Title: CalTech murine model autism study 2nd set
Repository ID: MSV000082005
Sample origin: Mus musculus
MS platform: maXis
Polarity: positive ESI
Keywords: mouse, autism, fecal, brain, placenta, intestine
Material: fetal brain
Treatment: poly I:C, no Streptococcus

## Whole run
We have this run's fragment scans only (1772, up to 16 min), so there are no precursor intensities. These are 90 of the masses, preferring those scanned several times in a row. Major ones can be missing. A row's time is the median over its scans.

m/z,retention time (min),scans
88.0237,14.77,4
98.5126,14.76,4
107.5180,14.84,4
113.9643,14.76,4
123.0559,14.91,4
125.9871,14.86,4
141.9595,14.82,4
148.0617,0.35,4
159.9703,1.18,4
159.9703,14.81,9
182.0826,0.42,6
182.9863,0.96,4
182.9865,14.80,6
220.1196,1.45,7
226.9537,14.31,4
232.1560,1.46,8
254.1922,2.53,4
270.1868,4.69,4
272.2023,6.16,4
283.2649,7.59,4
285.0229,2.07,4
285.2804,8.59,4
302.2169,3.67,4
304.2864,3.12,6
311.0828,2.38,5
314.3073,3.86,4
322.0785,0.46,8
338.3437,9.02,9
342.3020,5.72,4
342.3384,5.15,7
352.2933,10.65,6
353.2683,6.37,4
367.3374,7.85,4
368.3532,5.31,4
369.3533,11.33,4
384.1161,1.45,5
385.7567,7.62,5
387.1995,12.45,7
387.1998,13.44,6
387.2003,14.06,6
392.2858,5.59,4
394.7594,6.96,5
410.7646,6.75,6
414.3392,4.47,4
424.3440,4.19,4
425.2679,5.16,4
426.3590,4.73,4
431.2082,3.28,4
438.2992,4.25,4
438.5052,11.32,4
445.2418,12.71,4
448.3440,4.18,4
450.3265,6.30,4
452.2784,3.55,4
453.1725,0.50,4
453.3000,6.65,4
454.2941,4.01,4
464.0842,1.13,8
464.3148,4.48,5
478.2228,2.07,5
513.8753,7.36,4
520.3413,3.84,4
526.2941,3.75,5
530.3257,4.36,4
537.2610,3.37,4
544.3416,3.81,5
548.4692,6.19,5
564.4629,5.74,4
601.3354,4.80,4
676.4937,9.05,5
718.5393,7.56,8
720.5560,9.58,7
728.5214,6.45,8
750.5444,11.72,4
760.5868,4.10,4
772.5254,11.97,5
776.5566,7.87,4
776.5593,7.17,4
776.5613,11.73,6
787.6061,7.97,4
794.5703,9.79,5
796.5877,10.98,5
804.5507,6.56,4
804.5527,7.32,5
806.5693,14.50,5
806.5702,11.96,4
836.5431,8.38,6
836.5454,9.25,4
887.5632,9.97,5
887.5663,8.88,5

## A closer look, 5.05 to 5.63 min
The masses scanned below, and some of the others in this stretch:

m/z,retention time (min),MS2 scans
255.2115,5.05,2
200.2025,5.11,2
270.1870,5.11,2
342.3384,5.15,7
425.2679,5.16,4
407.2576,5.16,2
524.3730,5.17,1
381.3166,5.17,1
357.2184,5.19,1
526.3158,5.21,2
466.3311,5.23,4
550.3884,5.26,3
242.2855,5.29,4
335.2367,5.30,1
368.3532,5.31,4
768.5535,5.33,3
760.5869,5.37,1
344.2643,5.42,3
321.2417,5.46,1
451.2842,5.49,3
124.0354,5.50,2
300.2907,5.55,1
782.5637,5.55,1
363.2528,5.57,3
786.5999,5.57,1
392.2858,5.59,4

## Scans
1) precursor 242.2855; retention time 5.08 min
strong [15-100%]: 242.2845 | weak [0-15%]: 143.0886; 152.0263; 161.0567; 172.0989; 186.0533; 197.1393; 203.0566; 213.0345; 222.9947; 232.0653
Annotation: Tentative composition C16H36N+.

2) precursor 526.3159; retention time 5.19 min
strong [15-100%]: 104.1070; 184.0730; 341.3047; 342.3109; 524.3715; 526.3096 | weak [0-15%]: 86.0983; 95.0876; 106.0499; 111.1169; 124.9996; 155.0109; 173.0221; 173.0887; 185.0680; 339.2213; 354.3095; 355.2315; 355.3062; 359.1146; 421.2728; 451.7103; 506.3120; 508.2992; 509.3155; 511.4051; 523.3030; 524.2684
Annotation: Ion formula C24H49NO9P+; adduct and structure open. Class: Glycerophospholipids.
Peak assignments:
  104.1070: C5H14NO+
  106.0499: C3H8NO3+
  124.9996: C2H6O4P+
  155.0109: C3H8O5P+
  184.0730: C5H15NO4P+
  341.3047: C21H41O3+
  421.2728: C21H42O6P+

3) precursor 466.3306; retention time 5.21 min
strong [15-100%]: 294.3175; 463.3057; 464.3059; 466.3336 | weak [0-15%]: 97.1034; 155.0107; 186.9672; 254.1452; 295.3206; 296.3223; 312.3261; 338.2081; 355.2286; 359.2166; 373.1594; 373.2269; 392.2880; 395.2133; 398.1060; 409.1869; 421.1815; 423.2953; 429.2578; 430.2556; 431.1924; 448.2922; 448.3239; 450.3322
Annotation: Probably LPE O-18:1, C23H48NO6P, as [M+H]+.
Peak assignments:
  97.1034: C7H13+
  155.0107: C3H8O5P+
  294.3175: C20H40N+
  312.3261: C20H42NO+
  338.2081: C15H33NO5P+
  355.2286: C16H36O6P+
  448.3239: C23H47NO5P+ loss of H2O
  466.3336: C23H49NO6P+ (precursor)

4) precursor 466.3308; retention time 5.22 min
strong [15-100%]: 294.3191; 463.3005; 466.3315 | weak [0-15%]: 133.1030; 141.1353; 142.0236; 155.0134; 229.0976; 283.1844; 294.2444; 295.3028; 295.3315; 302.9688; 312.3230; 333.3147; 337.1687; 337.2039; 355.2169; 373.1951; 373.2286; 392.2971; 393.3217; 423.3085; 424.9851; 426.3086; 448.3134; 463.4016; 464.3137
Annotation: Tentatively the lipid LPE O-18:1 (C23H48NO6P, [M+H]+).
Peak assignments:
  133.1030: C10H13+
  229.0976: C11H18O3P+
  294.3191: C20H40N+
  295.3028: C20H39O+
  392.2971: C20H43NO4P+ loss of C3H6O2
  466.3315: C23H49NO6P+ (precursor)

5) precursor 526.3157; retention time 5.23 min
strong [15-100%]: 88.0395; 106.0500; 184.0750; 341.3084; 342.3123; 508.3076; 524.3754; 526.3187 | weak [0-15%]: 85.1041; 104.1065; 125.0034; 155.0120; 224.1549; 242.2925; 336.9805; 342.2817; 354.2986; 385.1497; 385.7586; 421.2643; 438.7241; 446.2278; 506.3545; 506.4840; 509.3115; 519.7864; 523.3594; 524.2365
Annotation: Probably LPS 18:0, C24H48NO9P, as [M+H]+.
Peak assignments:
  88.0395: C3H6NO2+
  104.1065: C5H14NO+
  106.0500: C3H8NO3+
  341.3084: C21H41O3+
  342.2817: C23H36NO+
  354.2986: C21H40NO3+
  421.2643: C24H37O6+
  446.2278: C21H37NO7P+
  508.3076: C24H47NO8P+ loss of H2O
  526.3187: C24H49NO9P+ (precursor)

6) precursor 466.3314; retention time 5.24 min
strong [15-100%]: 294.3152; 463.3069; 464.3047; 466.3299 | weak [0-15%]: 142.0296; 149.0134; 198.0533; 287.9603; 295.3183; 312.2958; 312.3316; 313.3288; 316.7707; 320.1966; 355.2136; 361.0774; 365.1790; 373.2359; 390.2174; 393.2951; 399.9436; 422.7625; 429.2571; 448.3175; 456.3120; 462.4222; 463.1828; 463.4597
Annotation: Tentative composition C23H49NO6P+.

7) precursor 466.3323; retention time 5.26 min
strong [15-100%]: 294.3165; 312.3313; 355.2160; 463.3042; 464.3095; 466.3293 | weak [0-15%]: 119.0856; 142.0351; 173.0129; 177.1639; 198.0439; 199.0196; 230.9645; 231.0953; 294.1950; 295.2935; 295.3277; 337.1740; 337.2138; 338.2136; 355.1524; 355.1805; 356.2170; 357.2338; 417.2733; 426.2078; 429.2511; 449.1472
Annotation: Tentatively the lipid LPE O-18:1 (C23H48NO6P, [M+H]+). A better scan would help confirm this.
Peak assignments:
  119.0856: C9H11+
  177.1639: C13H21+
  294.3165: C20H40N+
  312.3313: C20H42NO+
  337.2138: C16H34O5P+
  338.2136: C15H33NO5P+
  466.3293: C23H49NO6P+ (precursor)

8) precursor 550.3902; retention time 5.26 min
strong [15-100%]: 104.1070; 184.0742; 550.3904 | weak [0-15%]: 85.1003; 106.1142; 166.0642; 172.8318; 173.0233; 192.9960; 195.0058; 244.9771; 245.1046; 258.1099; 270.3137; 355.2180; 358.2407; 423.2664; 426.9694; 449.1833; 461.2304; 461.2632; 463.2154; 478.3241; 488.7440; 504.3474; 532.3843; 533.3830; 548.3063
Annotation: Lipid: LPC 20:1 (C28H56NO7P, [M+H]+).
Peak assignments:
  85.1003: C6H13+
  104.1070: C5H14NO+
  184.0742: C5H15NO4P+
  195.0058: C5H8O6P+
  258.1099: C8H21NO6P+
  358.2407: C15H37NO6P+
  504.3474: C26H51NO6P+ loss of C2H6O
  532.3843: C28H55NO6P+ loss of H2O
  550.3904: C28H57NO7P+ (precursor)

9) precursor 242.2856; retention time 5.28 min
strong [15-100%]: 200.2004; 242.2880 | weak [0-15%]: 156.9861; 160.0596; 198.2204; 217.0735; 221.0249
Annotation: Tentative composition C16H36N+.

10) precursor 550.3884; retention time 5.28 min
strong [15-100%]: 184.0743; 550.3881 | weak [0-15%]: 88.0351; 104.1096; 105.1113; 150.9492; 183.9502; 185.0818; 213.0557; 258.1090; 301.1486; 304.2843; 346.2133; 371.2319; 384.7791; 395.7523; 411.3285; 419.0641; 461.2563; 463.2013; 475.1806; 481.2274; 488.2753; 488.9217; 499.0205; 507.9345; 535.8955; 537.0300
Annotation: Ion C28H57NO7P+, likely [M+H]+ of C28H56NO7P; structure open. Class: Glycerophospholipids.
Peak assignments:
  184.0743: C5H15NO4P+
  185.0818: C9H13O4+
  258.1090: C8H21NO6P+
  304.2843: C17H38NO3+
  346.2133: C17H33NO4P+
  550.3881: C28H57NO7P+ (precursor)

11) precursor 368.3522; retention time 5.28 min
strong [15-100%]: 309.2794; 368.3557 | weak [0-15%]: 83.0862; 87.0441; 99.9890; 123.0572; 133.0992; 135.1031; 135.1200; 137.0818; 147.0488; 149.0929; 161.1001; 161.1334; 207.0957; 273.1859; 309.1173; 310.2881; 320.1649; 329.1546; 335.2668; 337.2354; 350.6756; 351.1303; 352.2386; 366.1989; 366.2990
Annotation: Ion C23H46NO2+, likely [M]+ of C23H46NO2; structure open.
Peak assignments:
  83.0862: C6H11+
  161.1334: C12H17+
  309.2794: C20H37O2+ loss of C3H9N
  368.3557: C23H46NO2+ (precursor)

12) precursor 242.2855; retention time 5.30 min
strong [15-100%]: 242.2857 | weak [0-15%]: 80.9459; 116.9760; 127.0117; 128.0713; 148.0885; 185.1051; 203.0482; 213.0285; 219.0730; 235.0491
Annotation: Tentative composition C16H36N+.

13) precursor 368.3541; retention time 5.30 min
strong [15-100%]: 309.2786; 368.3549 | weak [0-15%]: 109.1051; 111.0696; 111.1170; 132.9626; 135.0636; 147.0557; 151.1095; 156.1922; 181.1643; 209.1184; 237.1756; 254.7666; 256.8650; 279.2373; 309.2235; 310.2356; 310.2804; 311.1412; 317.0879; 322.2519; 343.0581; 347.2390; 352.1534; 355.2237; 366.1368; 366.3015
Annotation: Tentative composition C23H46NO2+.
Peak assignments:
  111.1170: C8H15+
  309.2786: C20H37O2+ loss of C3H9N
  368.3549: C23H46NO2+ (precursor)

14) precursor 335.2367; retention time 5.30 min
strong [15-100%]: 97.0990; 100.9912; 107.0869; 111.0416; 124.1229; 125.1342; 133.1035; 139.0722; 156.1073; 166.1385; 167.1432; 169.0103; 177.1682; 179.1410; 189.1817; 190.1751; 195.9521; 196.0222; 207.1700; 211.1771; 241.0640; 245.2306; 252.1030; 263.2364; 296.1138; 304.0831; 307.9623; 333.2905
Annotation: Losses from the precursor: C6H10O4 to 189.1817. Fragments with one fitting formula: 125.1342 C9H17+, 107.0869 C8H11+.

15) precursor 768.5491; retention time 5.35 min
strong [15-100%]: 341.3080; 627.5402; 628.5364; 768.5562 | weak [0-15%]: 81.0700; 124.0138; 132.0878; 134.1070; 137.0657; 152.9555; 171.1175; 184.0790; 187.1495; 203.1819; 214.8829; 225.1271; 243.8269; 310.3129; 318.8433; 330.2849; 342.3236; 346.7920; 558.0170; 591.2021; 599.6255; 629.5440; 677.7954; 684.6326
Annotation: Tentative composition C43H79NO8P+. Class: Glycerophospholipids.
Peak assignments:
  81.0700: C6H9+
  171.1175: C13H15+
  184.0790: C12H10NO+
  187.1495: C14H19+
  203.1819: C15H23+
  310.3129: C20H40NO+
  330.2849: C22H36NO+
  341.3080: C21H41O3+
  627.5402: C41H71O4+
  628.5364: C40H70NO4+
  768.5562: C43H79NO8P+ (precursor)

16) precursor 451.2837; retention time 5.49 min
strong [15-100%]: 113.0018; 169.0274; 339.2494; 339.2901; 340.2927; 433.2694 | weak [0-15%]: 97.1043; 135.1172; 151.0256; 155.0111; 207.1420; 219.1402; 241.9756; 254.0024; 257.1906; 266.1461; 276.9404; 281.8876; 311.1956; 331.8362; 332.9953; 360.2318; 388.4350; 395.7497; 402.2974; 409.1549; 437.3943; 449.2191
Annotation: Tentative composition C22H44O7P+.
Peak assignments:
  113.0018: CH6O4P+
  135.1172: C10H15+
  155.0111: C3H8O5P+
  219.1402: C14H19O2+
  339.2901: C21H39O3+
  433.2694: C22H42O6P+ loss of H2O
Ranked candidates for C22H43O7P [M+H]+:
  CCCCCCCCC=CCCCCCCCC(=O)OC(CO)COP(=O)(O)OC 0.38
  CCCCCCCCC=CCCCCCCCC(=O)OCC(O)COP(=O)(O)OC 0.17
  none of these 0.45

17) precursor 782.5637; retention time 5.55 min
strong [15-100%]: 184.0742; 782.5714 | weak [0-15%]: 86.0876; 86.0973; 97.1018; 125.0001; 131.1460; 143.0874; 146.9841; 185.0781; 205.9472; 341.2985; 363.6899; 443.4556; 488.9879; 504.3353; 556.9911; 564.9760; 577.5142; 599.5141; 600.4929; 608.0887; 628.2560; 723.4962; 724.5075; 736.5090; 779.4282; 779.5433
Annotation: Tentative composition C42H82NNaO8P+. Class: Glycerophospholipids.
Peak assignments:
  86.0973: C5H12N+
  143.0874: C11H11+
  205.9472: C2H2NNaO7P+
  723.4962: C39H73NaO8P+ loss of C3H9N
  782.5714: C42H82NNaO8P+ (precursor)

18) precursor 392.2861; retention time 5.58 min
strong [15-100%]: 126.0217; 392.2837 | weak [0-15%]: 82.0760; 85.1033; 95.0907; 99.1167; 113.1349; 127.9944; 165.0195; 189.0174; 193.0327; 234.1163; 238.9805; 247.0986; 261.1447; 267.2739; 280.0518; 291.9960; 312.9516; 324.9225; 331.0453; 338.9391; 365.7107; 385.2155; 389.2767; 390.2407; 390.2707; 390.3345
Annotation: [M+H]+ of C20H41NO4S; a weak lead is Tau-C18:0, CCCCCCCCCCCCCCCCCC(=O)NCCS(=O)(=O)O or something close to it. Class: Fatty Acyls.
Peak assignments:
  99.1167: C7H15+
  113.1349: C8H17+
  126.0217: C2H8NO3S+
  392.2837: C20H42NO4S+ (precursor)

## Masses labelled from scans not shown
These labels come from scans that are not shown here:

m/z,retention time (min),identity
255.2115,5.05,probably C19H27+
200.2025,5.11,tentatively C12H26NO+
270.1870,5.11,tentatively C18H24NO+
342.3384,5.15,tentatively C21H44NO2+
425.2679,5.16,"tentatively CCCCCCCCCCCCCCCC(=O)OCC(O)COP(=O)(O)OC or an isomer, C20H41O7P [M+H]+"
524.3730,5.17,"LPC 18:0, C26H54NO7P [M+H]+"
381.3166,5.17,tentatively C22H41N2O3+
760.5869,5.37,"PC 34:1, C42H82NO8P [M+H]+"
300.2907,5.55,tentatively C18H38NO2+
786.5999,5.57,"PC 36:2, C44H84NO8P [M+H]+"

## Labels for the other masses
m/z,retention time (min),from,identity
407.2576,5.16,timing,probably [M+H-H2O]+ of the molecule that gives 425.2679 (tentatively CCCCCCCCCCCCCCCC(=O)OCC(O)COP(=O)(O)OC or an isomer)
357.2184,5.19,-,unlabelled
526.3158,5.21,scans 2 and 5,"likely LPS 18:0, C24H48NO9P [M+H]+"
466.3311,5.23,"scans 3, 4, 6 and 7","likely LPE O-18:1, C23H48NO6P [M+H]+"
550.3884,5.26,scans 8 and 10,"LPC 20:1, C28H56NO7P [M+H]+"
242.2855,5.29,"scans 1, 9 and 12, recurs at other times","tentatively C16H36N+ (perhaps background, or a peak's tail)"
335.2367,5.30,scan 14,unlabelled
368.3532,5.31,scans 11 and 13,probably C23H46NO2 [M]+
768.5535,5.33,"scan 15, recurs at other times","tentatively C43H79NO8P+ (perhaps background, or a peak's tail)"
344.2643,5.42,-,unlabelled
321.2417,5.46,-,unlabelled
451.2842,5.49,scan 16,tentatively C22H44O7P+
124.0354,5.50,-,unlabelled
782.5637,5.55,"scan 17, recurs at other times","tentatively C42H82NNaO8P+ (perhaps background, or a peak's tail)"
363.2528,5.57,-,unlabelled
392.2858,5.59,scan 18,"tentatively Tau-C18:0 or an isomer, C20H41NO4S [M+H]+"

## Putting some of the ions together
- At 5.16 min, 2 masses probably come from one molecule, tentatively CCCCCCCCCCCCCCCC(=O)OCC(O)COP(=O)(O)OC or an isomer (C20H41O7P): 425.2679 [M+H]+ and 407.2576 [M+H-H2O]+.